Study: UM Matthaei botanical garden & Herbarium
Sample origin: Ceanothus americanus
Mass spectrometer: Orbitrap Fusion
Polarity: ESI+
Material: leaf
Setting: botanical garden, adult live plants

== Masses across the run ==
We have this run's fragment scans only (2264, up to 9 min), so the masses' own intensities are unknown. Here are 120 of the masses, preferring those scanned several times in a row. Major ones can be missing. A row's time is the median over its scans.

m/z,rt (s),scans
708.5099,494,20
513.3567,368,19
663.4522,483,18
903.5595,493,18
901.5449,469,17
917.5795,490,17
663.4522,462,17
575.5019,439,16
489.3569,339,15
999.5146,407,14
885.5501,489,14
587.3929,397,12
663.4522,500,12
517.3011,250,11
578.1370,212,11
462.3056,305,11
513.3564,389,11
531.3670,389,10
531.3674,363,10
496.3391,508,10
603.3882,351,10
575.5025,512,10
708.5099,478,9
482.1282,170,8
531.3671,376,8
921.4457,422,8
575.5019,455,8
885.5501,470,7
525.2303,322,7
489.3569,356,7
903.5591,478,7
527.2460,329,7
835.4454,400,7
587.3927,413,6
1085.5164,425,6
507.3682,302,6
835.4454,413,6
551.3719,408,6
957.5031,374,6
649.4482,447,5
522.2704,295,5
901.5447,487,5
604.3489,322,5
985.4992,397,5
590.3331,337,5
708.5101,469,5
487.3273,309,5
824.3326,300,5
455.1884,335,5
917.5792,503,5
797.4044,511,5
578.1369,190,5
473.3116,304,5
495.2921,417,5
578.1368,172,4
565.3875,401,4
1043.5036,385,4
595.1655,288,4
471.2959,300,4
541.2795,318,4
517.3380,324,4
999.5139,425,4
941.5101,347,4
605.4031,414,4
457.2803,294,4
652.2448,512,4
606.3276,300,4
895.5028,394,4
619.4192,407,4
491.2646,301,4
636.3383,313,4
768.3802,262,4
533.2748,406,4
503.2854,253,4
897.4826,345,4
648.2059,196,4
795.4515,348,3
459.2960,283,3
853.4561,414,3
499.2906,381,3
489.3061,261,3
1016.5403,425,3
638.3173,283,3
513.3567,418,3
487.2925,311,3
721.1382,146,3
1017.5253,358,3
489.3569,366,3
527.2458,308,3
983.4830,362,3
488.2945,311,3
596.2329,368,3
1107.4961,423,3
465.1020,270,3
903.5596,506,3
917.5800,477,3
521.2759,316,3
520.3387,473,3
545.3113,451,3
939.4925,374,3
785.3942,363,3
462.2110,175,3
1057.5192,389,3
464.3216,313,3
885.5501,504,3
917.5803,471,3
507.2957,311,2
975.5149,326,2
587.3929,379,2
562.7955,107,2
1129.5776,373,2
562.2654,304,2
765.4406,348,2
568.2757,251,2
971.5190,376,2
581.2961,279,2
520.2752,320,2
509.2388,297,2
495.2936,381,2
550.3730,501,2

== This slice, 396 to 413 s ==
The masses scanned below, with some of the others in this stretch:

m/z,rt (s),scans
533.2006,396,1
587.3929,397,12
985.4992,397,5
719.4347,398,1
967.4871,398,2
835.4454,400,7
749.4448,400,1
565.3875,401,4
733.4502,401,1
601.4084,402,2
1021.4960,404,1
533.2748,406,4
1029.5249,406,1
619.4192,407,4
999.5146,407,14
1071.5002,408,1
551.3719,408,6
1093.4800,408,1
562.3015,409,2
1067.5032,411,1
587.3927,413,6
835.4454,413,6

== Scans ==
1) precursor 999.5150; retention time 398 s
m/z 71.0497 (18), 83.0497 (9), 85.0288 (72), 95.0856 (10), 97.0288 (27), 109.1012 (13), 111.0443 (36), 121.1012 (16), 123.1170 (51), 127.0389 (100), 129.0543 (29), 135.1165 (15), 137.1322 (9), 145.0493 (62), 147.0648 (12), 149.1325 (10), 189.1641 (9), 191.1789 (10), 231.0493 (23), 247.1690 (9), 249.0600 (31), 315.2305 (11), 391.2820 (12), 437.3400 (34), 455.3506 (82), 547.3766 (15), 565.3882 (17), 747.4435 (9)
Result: Ion C50H79O20+, likely [M+H]+ of C50H78O20; structure open. Estimated probability 0.93. Likely class: Prenol lipids.
Peak formulas, by exact mass: 71.0497: C4H7O+; 83.0497: C5H7O+; 85.0288: C4H5O2+; 95.0856: C7H11+; 97.0288: C5H5O2+; 109.1012: C8H13+; 111.0443: C6H7O2+; 121.1012: C9H13+; 123.1170: C9H15+; 127.0389: C6H7O3+; 129.0543: C6H9O3+; 135.1165: C10H15+; 137.1322: C10H17+; 145.0493: C6H9O4+; 147.0648: C6H11O4+; 149.1325: C11H17+; 189.1641: C14H21+; 191.1789: C14H23+; 231.0493: C9H11O7+; 247.1690: C16H23O2+; 249.0600: C9H13O8+; 315.2305: C21H31O2+; 437.3400: C30H45O2+; 455.3506: C30H47O3+; 565.3882: C36H53O5+

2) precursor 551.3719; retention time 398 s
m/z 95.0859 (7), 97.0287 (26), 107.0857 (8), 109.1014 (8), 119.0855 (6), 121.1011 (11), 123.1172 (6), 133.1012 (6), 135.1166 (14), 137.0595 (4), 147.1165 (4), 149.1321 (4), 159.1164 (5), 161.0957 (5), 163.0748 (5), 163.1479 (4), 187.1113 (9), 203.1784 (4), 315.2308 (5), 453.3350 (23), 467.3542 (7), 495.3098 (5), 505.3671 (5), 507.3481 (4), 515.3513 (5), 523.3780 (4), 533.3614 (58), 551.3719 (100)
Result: Ion formula probably C35H51O5+. Estimated probability 0.79.
Peak formulas, by exact mass: 95.0859: C7H11+; 97.0287: C5H5O2+; 107.0857: C8H11+; 109.1014: C8H13+; 119.0855: C9H11+; 121.1011: C9H13+; 123.1172: C9H15+; 133.1012: C10H13+; 135.1166: C10H15+; 137.0595: C8H9O2+; 147.1165: C11H15+; 149.1321: C11H17+; 159.1164: C12H15+; 161.0957: C11H13O+; 163.0748: C10H11O2+; 163.1479: C12H19+; 187.1113: C13H15O+; 315.2308: C21H31O2+; 453.3350: C30H45O3+ loss of C5H6O2; 467.3542: C31H47O3+ loss of C4H4O2; 495.3098: C31H43O5+ loss of C4H8; 505.3671: C34H49O3+ loss of CH2O2; 507.3481: C33H47O4+ loss of C2H4O; 515.3513: C35H47O3+ loss of 2 H2O; 523.3780: C34H51O4+ loss of CO; 533.3614: C35H49O4+ loss of H2O; 551.3719: C35H51O5+ (precursor)

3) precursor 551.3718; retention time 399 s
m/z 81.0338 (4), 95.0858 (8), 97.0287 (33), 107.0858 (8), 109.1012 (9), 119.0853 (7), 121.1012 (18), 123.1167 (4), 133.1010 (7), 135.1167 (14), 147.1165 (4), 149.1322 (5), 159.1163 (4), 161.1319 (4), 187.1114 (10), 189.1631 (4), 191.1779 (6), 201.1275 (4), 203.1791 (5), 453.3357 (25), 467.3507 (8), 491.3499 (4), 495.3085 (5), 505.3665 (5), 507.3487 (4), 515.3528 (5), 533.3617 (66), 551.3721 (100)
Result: Ion formula probably C35H51O5+. Estimated probability 0.79.
Peak formulas, by exact mass: 81.0338: C5H5O+; 95.0858: C7H11+; 97.0287: C5H5O2+; 107.0858: C8H11+; 109.1012: C8H13+; 119.0853: C9H11+; 121.1012: C9H13+; 123.1167: C9H15+; 133.1010: C10H13+; 135.1167: C10H15+; 147.1165: C11H15+; 149.1322: C11H17+; 159.1163: C12H15+; 161.1319: C12H17+; 187.1114: C13H15O+; 189.1631: C14H21+; 201.1275: C14H17O+; 203.1791: C15H23+; 453.3357: C30H45O3+ loss of C5H6O2; 467.3507: C31H47O3+ loss of C4H4O2; 491.3499: C33H47O3+ loss of C2H4O2; 495.3085: C31H43O5+ loss of C4H8; 505.3665: C34H49O3+ loss of CH2O2; 507.3487: C33H47O4+ loss of C2H4O; 515.3528: C35H47O3+ loss of 2 H2O; 533.3617: C35H49O4+ loss of H2O; 551.3721: C35H51O5+ (precursor)

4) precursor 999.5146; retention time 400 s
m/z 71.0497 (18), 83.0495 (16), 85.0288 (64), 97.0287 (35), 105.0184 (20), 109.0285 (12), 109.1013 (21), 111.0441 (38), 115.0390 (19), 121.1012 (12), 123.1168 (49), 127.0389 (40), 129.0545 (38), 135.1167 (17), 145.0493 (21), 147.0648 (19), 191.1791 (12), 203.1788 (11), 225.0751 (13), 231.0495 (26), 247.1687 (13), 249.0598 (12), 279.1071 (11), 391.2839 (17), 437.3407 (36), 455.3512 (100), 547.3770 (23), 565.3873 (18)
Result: Ion C50H79O20+, likely [M+H]+ of C50H78O20; structure open. Estimated probability 0.94. Likely class: Prenol lipids.
Peak formulas, by exact mass: 71.0497: C4H7O+; 83.0495: C5H7O+; 85.0288: C4H5O2+; 97.0287: C5H5O2+; 105.0184: C3H5O4+; 109.0285: C6H5O2+; 109.1013: C8H13+; 111.0441: C6H7O2+; 115.0390: C5H7O3+; 121.1012: C9H13+; 123.1168: C9H15+; 127.0389: C6H7O3+; 129.0545: C6H9O3+; 135.1167: C10H15+; 145.0493: C6H9O4+; 147.0648: C6H11O4+; 191.1791: C14H23+; 203.1788: C15H23+; 225.0751: C11H13O5+; 231.0495: C9H11O7+; 247.1687: C16H23O2+; 249.0598: C9H13O8+; 279.1071: C11H19O8+; 391.2839: C24H39O4+; 437.3407: C30H45O2+; 455.3512: C30H47O3+; 565.3873: C36H53O5+

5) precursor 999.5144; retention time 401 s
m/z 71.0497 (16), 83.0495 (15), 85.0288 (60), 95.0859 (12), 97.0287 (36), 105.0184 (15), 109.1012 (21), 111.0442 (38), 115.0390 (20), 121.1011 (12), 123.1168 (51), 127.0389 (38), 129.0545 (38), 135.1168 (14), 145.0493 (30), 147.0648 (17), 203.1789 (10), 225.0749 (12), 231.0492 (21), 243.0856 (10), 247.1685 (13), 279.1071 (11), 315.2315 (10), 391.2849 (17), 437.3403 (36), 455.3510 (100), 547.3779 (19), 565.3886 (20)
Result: Ion C50H79O20+, likely [M+H]+ of C50H78O20; structure open. Estimated probability 0.94. Likely class: Prenol lipids.
Peak formulas, by exact mass: 71.0497: C4H7O+; 83.0495: C5H7O+; 85.0288: C4H5O2+; 95.0859: C7H11+; 97.0287: C5H5O2+; 105.0184: C3H5O4+; 109.1012: C8H13+; 111.0442: C6H7O2+; 115.0390: C5H7O3+; 121.1011: C9H13+; 123.1168: C9H15+; 127.0389: C6H7O3+; 129.0545: C6H9O3+; 135.1168: C10H15+; 145.0493: C6H9O4+; 147.0648: C6H11O4+; 203.1789: C15H23+; 225.0749: C11H13O5+; 231.0492: C9H11O7+; 243.0856: C11H15O6+; 247.1685: C16H23O2+; 279.1071: C11H19O8+; 315.2315: C21H31O2+; 391.2849: C24H39O4+; 437.3403: C30H45O2+; 455.3510: C30H47O3+; 565.3886: C36H53O5+

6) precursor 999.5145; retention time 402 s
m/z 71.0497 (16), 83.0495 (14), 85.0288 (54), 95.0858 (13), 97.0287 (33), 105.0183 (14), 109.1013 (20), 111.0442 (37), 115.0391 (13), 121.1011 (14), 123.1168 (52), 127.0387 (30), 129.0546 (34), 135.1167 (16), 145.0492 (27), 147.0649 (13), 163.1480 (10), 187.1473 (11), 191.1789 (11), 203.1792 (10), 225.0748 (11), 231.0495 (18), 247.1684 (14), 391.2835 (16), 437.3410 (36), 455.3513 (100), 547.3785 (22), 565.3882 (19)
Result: Ion C50H79O20+, likely [M+H]+ of C50H78O20; structure open. Estimated probability 0.93. Likely class: Prenol lipids.
Peak formulas, by exact mass: 71.0497: C4H7O+; 83.0495: C5H7O+; 85.0288: C4H5O2+; 95.0858: C7H11+; 97.0287: C5H5O2+; 105.0183: C3H5O4+; 109.1013: C8H13+; 111.0442: C6H7O2+; 115.0391: C5H7O3+; 121.1011: C9H13+; 123.1168: C9H15+; 127.0387: C6H7O3+; 129.0546: C6H9O3+; 135.1167: C10H15+; 145.0492: C6H9O4+; 147.0649: C6H11O4+; 163.1480: C12H19+; 191.1789: C14H23+; 203.1792: C15H23+; 225.0748: C11H13O5+; 231.0495: C9H11O7+; 247.1684: C16H23O2+; 391.2835: C24H39O4+; 437.3410: C30H45O2+; 455.3513: C30H47O3+; 565.3882: C36H53O5+

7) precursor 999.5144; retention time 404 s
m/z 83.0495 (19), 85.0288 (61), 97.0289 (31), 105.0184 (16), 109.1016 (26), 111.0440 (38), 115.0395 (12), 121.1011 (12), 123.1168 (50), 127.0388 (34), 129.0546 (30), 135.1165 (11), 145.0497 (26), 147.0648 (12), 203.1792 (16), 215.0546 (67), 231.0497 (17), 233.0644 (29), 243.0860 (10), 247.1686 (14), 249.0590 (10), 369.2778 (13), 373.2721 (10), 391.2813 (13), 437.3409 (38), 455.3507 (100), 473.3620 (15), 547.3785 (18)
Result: Ion C50H79O20+, likely [M+H]+ of C50H78O20; structure open. Estimated probability 0.92. Likely class: Prenol lipids.
Peak formulas, by exact mass: 83.0495: C5H7O+; 85.0288: C4H5O2+; 97.0289: C5H5O2+; 105.0184: C3H5O4+; 109.1016: C8H13+; 111.0440: C6H7O2+; 115.0395: C5H7O3+; 121.1011: C9H13+; 123.1168: C9H15+; 127.0388: C6H7O3+; 129.0546: C6H9O3+; 135.1165: C10H15+; 145.0497: C6H9O4+; 147.0648: C6H11O4+; 203.1792: C15H23+; 215.0546: C9H11O6+; 231.0497: C9H11O7+; 243.0860: C11H15O6+; 247.1686: C16H23O2+; 369.2778: C25H37O2+; 373.2721: C24H37O3+; 437.3409: C30H45O2+; 455.3507: C30H47O3+; 473.3620: C30H49O4+

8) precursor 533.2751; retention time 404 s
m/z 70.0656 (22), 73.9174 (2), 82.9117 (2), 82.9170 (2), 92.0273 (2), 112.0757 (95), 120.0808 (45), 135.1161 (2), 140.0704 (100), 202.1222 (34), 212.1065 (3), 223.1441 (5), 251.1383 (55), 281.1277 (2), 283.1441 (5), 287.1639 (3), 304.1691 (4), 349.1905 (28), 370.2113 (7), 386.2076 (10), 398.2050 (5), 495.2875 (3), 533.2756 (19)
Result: Ion C30H37N4O5+, likely [M+H]+ of C30H36N4O5; structure open. Estimated probability 0.96.
Peak formulas, by exact mass: 70.0656: C4H8N+; 112.0757: C6H10NO+; 120.0808: C8H10N+; 140.0704: C7H10NO2+; 202.1222: C13H16NO+; 223.1441: C12H19N2O2+; 251.1383: C13H19N2O3+; 283.1441: C17H19N2O2+; 304.1691: C21H22NO+; 349.1905: C22H25N2O2+; 370.2113: C21H28N3O3+; 386.2076: C21H28N3O4+; 533.2756: C30H37N4O5+ (precursor)
Ranked candidates for C30H36N4O5 [M+H]+: CC(=O)N1CCCC1C(=O)NC1C(=O)NC(Cc2ccccc2)C(=O)NC=Cc2ccc(cc2)OC1C(C)C (in silico): 0.22; none of these: 0.78

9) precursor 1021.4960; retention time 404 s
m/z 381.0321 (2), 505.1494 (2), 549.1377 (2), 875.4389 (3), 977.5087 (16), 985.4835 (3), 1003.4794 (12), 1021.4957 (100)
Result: Comes out with scan 1, and together they fit one molecule, C50H78O20, as [M+H]+ there and [M+Na]+ here. So this ion is probably C50H78NaO20+.
Peak formulas, by exact mass: 875.4389: C44H68NaO16+; 977.5087: C49H78NaO18+ loss of CO2; 1021.4957: C50H78NaO20+ (precursor)

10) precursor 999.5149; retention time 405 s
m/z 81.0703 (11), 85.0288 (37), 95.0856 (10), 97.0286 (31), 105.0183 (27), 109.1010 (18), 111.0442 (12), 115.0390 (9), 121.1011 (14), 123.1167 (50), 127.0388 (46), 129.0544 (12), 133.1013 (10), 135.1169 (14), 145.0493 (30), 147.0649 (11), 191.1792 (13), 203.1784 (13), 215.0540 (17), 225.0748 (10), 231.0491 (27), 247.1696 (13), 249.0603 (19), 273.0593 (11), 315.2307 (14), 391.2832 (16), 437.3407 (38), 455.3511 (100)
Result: Ion C50H79O20+, likely [M+H]+ of C50H78O20; structure open. Estimated probability 0.93. Likely class: Prenol lipids.
Peak formulas, by exact mass: 81.0703: C6H9+; 85.0288: C4H5O2+; 95.0856: C7H11+; 97.0286: C5H5O2+; 105.0183: C3H5O4+; 109.1010: C8H13+; 111.0442: C6H7O2+; 115.0390: C5H7O3+; 121.1011: C9H13+; 123.1167: C9H15+; 127.0388: C6H7O3+; 129.0544: C6H9O3+; 133.1013: C10H13+; 135.1169: C10H15+; 145.0493: C6H9O4+; 147.0649: C6H11O4+; 191.1792: C14H23+; 225.0748: C11H13O5+; 231.0491: C9H11O7+; 247.1696: C16H23O2+; 249.0603: C9H13O8+; 273.0593: C11H13O8+; 315.2307: C21H31O2+; 391.2832: C24H39O4+; 437.3407: C30H45O2+; 455.3511: C30H47O3+

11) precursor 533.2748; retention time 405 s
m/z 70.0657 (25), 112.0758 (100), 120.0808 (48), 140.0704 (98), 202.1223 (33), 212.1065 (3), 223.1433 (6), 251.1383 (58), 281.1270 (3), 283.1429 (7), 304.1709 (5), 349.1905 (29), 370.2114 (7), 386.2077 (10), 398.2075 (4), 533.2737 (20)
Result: Ion C30H37N4O5+, likely [M+H]+ of C30H36N4O5; structure open. Estimated probability 0.96.
Peak formulas, by exact mass: 70.0657: C4H8N+; 112.0758: C6H10NO+; 120.0808: C8H10N+; 140.0704: C7H10NO2+; 202.1223: C13H16NO+; 223.1433: C12H19N2O2+; 251.1383: C13H19N2O3+; 283.1429: C17H19N2O2+; 304.1709: C21H22NO+; 349.1905: C22H25N2O2+; 370.2114: C21H28N3O3+; 386.2077: C21H28N3O4+; 398.2075: C22H28N3O4+; 533.2737: C30H37N4O5+ (precursor)
Ranked candidates for C30H36N4O5 [M+H]+: CC(=O)N1CCCC1C(=O)NC1C(=O)NC(Cc2ccccc2)C(=O)NC=Cc2ccc(cc2)OC1C(C)C (in silico): 0.22; none of these: 0.78

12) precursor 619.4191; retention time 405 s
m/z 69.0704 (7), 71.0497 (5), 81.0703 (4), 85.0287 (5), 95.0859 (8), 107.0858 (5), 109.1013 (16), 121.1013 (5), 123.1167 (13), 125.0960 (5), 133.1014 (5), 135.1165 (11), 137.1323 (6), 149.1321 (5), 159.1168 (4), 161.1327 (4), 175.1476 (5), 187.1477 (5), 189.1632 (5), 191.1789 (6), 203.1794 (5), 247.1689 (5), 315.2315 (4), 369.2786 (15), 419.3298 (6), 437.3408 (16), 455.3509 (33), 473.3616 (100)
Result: Ion C36H59O8+, likely [M+H]+ of C36H58O8; structure open. Estimated probability 0.94.
Peak formulas, by exact mass: 69.0704: C5H9+; 71.0497: C4H7O+; 81.0703: C6H9+; 85.0287: C4H5O2+; 95.0859: C7H11+; 107.0858: C8H11+; 109.1013: C8H13+; 121.1013: C9H13+; 123.1167: C9H15+; 125.0960: C8H13O+; 133.1014: C10H13+; 135.1165: C10H15+; 137.1323: C10H17+; 149.1321: C11H17+; 175.1476: C13H19+; 187.1477: C14H19+; 189.1632: C14H21+; 191.1789: C14H23+; 203.1794: C15H23+; 247.1689: C16H23O2+; 315.2315: C21H31O2+; 369.2786: C25H37O2+; 437.3408: C30H45O2+; 455.3509: C30H47O3+; 473.3616: C30H49O4+

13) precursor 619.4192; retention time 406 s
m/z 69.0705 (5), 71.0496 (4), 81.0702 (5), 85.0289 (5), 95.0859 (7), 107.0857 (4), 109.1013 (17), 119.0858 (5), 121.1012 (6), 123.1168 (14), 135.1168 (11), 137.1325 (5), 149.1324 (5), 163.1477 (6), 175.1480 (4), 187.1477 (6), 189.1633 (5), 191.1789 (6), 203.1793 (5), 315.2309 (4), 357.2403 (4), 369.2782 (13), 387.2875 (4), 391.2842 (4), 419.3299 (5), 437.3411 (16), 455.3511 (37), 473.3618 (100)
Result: Ion C36H59O8+, likely [M+H]+ of C36H58O8; structure open. Estimated probability 0.94.
Peak formulas, by exact mass: 69.0705: C5H9+; 71.0496: C4H7O+; 81.0702: C6H9+; 85.0289: C4H5O2+; 95.0859: C7H11+; 109.1013: C8H13+; 119.0858: C9H11+; 121.1012: C9H13+; 123.1168: C9H15+; 135.1168: C10H15+; 137.1325: C10H17+; 149.1324: C11H17+; 163.1477: C12H19+; 175.1480: C13H19+; 187.1477: C14H19+; 189.1633: C14H21+; 191.1789: C14H23+; 203.1793: C15H23+; 369.2782: C25H37O2+; 391.2842: C24H39O4+; 437.3411: C30H45O2+; 455.3511: C30H47O3+; 473.3618: C30H49O4+

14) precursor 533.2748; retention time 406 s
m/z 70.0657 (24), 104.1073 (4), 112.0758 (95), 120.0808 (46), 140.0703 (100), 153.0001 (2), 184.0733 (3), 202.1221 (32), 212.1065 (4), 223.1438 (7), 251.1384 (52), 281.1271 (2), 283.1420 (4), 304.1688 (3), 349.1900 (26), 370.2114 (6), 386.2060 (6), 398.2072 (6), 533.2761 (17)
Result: Ion C30H37N4O5+, likely [M+H]+ of C30H36N4O5; structure open. Estimated probability 0.96.
Peak formulas, by exact mass: 70.0657: C4H8N+; 112.0758: C6H10NO+; 120.0808: C8H10N+; 140.0703: C7H10NO2+; 202.1221: C13H16NO+; 212.1065: C14H14NO+; 223.1438: C12H19N2O2+; 251.1384: C13H19N2O3+; 349.1900: C22H25N2O2+; 370.2114: C21H28N3O3+; 386.2060: C21H28N3O4+; 398.2072: C22H28N3O4+; 533.2761: C30H37N4O5+ (precursor)
Ranked candidates for C30H36N4O5 [M+H]+: CC(=O)N1CCCC1C(=O)NC1C(=O)NC(Cc2ccccc2)C(=O)NC=Cc2ccc(cc2)OC1C(C)C (in silico): 0.22; none of these: 0.78

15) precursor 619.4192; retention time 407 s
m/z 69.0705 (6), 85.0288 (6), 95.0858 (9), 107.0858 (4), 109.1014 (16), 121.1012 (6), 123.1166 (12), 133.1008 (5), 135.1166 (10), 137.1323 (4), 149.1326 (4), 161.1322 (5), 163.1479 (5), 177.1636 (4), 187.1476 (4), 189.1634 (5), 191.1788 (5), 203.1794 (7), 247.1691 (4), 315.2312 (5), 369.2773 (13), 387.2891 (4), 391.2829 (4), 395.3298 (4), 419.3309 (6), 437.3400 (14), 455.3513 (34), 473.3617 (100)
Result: Ion C36H59O8+, likely [M+H]+ of C36H58O8; structure open. Estimated probability 0.94.
Peak formulas, by exact mass: 69.0705: C5H9+; 85.0288: C4H5O2+; 95.0858: C7H11+; 107.0858: C8H11+; 109.1014: C8H13+; 121.1012: C9H13+; 123.1166: C9H15+; 133.1008: C10H13+; 135.1166: C10H15+; 137.1323: C10H17+; 161.1322: C12H17+; 163.1479: C12H19+; 189.1634: C14H21+; 191.1788: C14H23+; 203.1794: C15H23+; 315.2312: C21H31O2+; 369.2773: C25H37O2+; 387.2891: C25H39O3+; 437.3400: C30H45O2+; 455.3513: C30H47O3+; 473.3617: C30H49O4+

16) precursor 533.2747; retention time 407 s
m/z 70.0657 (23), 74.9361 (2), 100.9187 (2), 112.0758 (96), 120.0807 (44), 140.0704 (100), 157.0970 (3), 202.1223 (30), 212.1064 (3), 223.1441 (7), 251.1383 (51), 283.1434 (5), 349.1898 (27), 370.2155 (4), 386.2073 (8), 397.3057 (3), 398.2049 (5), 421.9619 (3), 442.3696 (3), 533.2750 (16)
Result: Ion C30H37N4O5+, likely [M+H]+ of C30H36N4O5; structure open. Estimated probability 0.96.
Peak formulas, by exact mass: 70.0657: C4H8N+; 112.0758: C6H10NO+; 120.0807: C8H10N+; 140.0704: C7H10NO2+; 202.1223: C13H16NO+; 223.1441: C12H19N2O2+; 251.1383: C13H19N2O3+; 283.1434: C17H19N2O2+; 349.1898: C22H25N2O2+; 386.2073: C21H28N3O4+; 533.2750: C30H37N4O5+ (precursor)
Ranked candidates for C30H36N4O5 [M+H]+: CC(=O)N1CCCC1C(=O)NC1C(=O)NC(Cc2ccccc2)C(=O)NC=Cc2ccc(cc2)OC1C(C)C (in silico): 0.22; none of these: 0.78

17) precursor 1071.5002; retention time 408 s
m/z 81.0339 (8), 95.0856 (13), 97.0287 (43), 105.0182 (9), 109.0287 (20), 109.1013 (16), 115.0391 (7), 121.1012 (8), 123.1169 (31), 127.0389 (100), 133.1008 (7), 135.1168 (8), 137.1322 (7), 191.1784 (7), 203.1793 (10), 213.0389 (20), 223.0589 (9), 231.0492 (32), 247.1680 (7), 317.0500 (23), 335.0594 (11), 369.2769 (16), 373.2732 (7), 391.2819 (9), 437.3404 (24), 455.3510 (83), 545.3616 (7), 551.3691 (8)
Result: Ion formula probably C52H79O23+. Estimated probability 0.60.
Peak formulas, by exact mass: 81.0339: C5H5O+; 95.0856: C7H11+; 97.0287: C5H5O2+; 105.0182: C3H5O4+; 109.0287: C6H5O2+; 109.1013: C8H13+; 115.0391: C5H7O3+; 121.1012: C9H13+; 123.1169: C9H15+; 127.0389: C6H7O3+; 133.1008: C10H13+; 135.1168: C10H15+; 137.1322: C10H17+; 203.1793: C15H23+; 213.0389: C9H9O6+; 231.0492: C9H11O7+; 317.0500: C12H13O10+; 373.2732: C24H37O3+; 437.3404: C30H45O2+; 455.3510: C30H47O3+

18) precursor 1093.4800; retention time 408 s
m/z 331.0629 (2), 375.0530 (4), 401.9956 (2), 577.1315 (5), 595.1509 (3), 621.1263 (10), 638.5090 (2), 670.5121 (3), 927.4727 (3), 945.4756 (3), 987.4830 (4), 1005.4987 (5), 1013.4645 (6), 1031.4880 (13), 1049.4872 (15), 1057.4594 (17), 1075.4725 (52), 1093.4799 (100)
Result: Precursor loses H2O to 1075.4725, 2 H2O to 1057.4594, CO2 to 1049.4872. No confident formula. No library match.

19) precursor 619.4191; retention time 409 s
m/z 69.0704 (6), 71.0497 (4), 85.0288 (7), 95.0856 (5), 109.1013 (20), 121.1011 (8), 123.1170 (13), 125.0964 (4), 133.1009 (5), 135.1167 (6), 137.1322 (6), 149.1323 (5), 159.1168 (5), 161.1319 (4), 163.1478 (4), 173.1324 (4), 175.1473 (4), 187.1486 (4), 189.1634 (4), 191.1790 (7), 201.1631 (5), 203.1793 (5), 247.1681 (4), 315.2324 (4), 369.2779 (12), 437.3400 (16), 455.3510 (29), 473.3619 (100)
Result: Ion C36H59O8+, likely [M+H]+ of C36H58O8; structure open. Estimated probability 0.94.
Peak formulas, by exact mass: 69.0704: C5H9+; 71.0497: C4H7O+; 85.0288: C4H5O2+; 95.0856: C7H11+; 109.1013: C8H13+; 121.1011: C9H13+; 123.1170: C9H15+; 133.1009: C10H13+; 135.1167: C10H15+; 137.1322: C10H17+; 149.1323: C11H17+; 159.1168: C12H15+; 161.1319: C12H17+; 187.1486: C14H19+; 189.1634: C14H21+; 191.1790: C14H23+; 201.1631: C15H21+; 203.1793: C15H23+; 369.2779: C25H37O2+; 437.3400: C30H45O2+; 455.3510: C30H47O3+; 473.3619: C30H49O4+

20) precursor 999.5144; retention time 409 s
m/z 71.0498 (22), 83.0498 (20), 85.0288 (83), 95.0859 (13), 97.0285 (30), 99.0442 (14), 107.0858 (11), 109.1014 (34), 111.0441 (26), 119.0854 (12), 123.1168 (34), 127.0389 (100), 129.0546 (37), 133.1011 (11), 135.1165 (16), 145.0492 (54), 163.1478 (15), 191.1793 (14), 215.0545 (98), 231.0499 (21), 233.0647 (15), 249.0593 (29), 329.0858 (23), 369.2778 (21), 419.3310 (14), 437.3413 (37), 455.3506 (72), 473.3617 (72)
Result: Ion C50H79O20+, likely [M+H]+ of C50H78O20; structure open. Estimated probability 0.92. Likely class: Prenol lipids.
Peak formulas, by exact mass: 71.0498: C4H7O+; 83.0498: C5H7O+; 85.0288: C4H5O2+; 95.0859: C7H11+; 97.0285: C5H5O2+; 99.0442: C5H7O2+; 107.0858: C8H11+; 109.1014: C8H13+; 111.0441: C6H7O2+; 119.0854: C9H11+; 123.1168: C9H15+; 127.0389: C6H7O3+; 129.0546: C6H9O3+; 133.1011: C10H13+; 135.1165: C10H15+; 145.0492: C6H9O4+; 163.1478: C12H19+; 191.1793: C14H23+; 215.0545: C9H11O6+; 231.0499: C9H11O7+; 233.0647: C9H13O7+; 329.0858: C14H17O9+; 369.2778: C25H37O2+; 419.3310: C30H43O+; 437.3413: C30H45O2+; 455.3506: C30H47O3+; 473.3617: C30H49O4+

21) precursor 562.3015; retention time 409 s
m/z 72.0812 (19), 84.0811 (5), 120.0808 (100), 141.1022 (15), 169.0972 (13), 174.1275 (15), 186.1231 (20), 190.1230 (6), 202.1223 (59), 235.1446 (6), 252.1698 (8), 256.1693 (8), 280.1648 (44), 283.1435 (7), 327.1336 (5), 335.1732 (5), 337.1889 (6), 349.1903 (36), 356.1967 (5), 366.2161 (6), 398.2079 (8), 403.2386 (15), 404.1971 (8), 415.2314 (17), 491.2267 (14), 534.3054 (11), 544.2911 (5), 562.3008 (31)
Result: Ion C31H40N5O5+, likely [M+H]+ of C31H39N5O5; structure open. Estimated probability 0.74.
Peak formulas, by exact mass: 72.0812: C4H10N+; 84.0811: C5H10N+; 120.0808: C8H10N+; 141.1022: C7H13N2O+; 169.0972: C8H13N2O2+; 174.1275: C12H16N+; 186.1231: C8H16N3O2+; 190.1230: C12H16NO+; 202.1223: C13H16NO+; 235.1446: C13H19N2O2+; 252.1698: C13H22N3O2+; 256.1693: C17H22NO+; 280.1648: C14H22N3O3+; 283.1435: C17H19N2O2+; 327.1336: C18H19N2O4+; 349.1903: C22H25N2O2+; 356.1967: C20H26N3O3+; 398.2079: C22H28N3O4+; 403.2386: C26H31N2O2+; 404.1971: C24H26N3O3+; 491.2267: C27H31N4O5+ loss of C4H9N; 534.3054: C30H40N5O4+ loss of CO; 544.2911: C31H38N5O4+ loss of H2O; 562.3008: C31H40N5O5+ (precursor)

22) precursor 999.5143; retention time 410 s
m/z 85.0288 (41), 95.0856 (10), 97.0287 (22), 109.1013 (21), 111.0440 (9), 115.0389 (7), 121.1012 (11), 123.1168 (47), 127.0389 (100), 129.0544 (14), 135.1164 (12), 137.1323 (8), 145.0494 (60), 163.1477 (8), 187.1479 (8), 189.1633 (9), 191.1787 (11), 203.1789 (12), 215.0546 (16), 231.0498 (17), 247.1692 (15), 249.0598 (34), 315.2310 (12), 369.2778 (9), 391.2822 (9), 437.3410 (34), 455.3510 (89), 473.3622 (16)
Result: Composition C50H79O20+; not identified further. Estimated probability 0.97. Likely class: Prenol lipids.
Peak formulas, by exact mass: 85.0288: C4H5O2+; 95.0856: C7H11+; 97.0287: C5H5O2+; 109.1013: C8H13+; 111.0440: C6H7O2+; 115.0389: C5H7O3+; 121.1012: C9H13+; 123.1168: C9H15+; 127.0389: C6H7O3+; 129.0544: C6H9O3+; 135.1164: C10H15+; 137.1323: C10H17+; 145.0494: C6H9O4+; 163.1477: C12H19+; 187.1479: C14H19+; 189.1633: C14H21+; 191.1787: C14H23+; 203.1789: C15H23+; 215.0546: C9H11O6+; 231.0498: C9H11O7+; 247.1692: C16H23O2+; 249.0598: C9H13O8+; 315.2310: C21H31O2+; 369.2778: C25H37O2+; 437.3410: C30H45O2+; 455.3510: C30H47O3+; 473.3622: C30H49O4+

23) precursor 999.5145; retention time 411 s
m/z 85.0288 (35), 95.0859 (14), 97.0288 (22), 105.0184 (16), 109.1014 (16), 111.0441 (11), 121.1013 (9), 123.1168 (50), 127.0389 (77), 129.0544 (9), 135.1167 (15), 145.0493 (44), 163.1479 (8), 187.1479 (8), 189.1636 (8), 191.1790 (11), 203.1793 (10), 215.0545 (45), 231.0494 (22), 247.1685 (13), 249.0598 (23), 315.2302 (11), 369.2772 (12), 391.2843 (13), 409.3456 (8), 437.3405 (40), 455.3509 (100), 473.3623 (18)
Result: Composition C50H79O20+; not identified further. Estimated probability 0.97.
Peak formulas, by exact mass: 85.0288: C4H5O2+; 95.0859: C7H11+; 97.0288: C5H5O2+; 105.0184: C3H5O4+; 109.1014: C8H13+; 111.0441: C6H7O2+; 121.1013: C9H13+; 123.1168: C9H15+; 127.0389: C6H7O3+; 129.0544: C6H9O3+; 135.1167: C10H15+; 145.0493: C6H9O4+; 163.1479: C12H19+; 187.1479: C14H19+; 189.1636: C14H21+; 191.1790: C14H23+; 203.1793: C15H23+; 215.0545: C9H11O6+; 231.0494: C9H11O7+; 247.1685: C16H23O2+; 249.0598: C9H13O8+; 369.2772: C25H37O2+; 391.2843: C24H39O4+; 409.3456: C29H45O+; 437.3405: C30H45O2+; 455.3509: C30H47O3+; 473.3623: C30H49O4+

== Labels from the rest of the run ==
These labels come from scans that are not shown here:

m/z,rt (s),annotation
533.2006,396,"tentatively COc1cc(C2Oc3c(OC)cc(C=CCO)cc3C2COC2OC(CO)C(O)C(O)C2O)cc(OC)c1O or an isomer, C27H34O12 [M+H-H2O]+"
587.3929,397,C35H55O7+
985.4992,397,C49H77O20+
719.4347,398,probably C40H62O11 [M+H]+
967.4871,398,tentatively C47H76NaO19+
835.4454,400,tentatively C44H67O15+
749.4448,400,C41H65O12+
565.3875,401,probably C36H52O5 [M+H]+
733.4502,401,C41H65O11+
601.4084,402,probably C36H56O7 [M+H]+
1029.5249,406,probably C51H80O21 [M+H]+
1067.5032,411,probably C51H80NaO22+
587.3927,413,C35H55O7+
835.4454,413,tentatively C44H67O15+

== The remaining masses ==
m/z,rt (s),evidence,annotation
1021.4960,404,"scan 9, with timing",probably [M+Na]+ of the molecule that gives 999.5146 (C50H78O20)
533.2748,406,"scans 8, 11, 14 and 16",probably C30H36N4O5 [M+H]+
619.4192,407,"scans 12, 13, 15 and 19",probably C36H58O8 [M+H]+
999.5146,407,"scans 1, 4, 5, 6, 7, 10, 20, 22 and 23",probably C50H78O20 [M+H]+
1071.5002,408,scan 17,tentatively C52H79O23+
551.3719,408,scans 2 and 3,tentatively C35H51O5+
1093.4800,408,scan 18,no label
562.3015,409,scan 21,probably C31H39N5O5 [M+H]+

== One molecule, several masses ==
- At 407 s, 2 masses probably come from one molecule, C50H78O20: 999.5146 [M+H]+ and 1021.4960 [M+Na]+.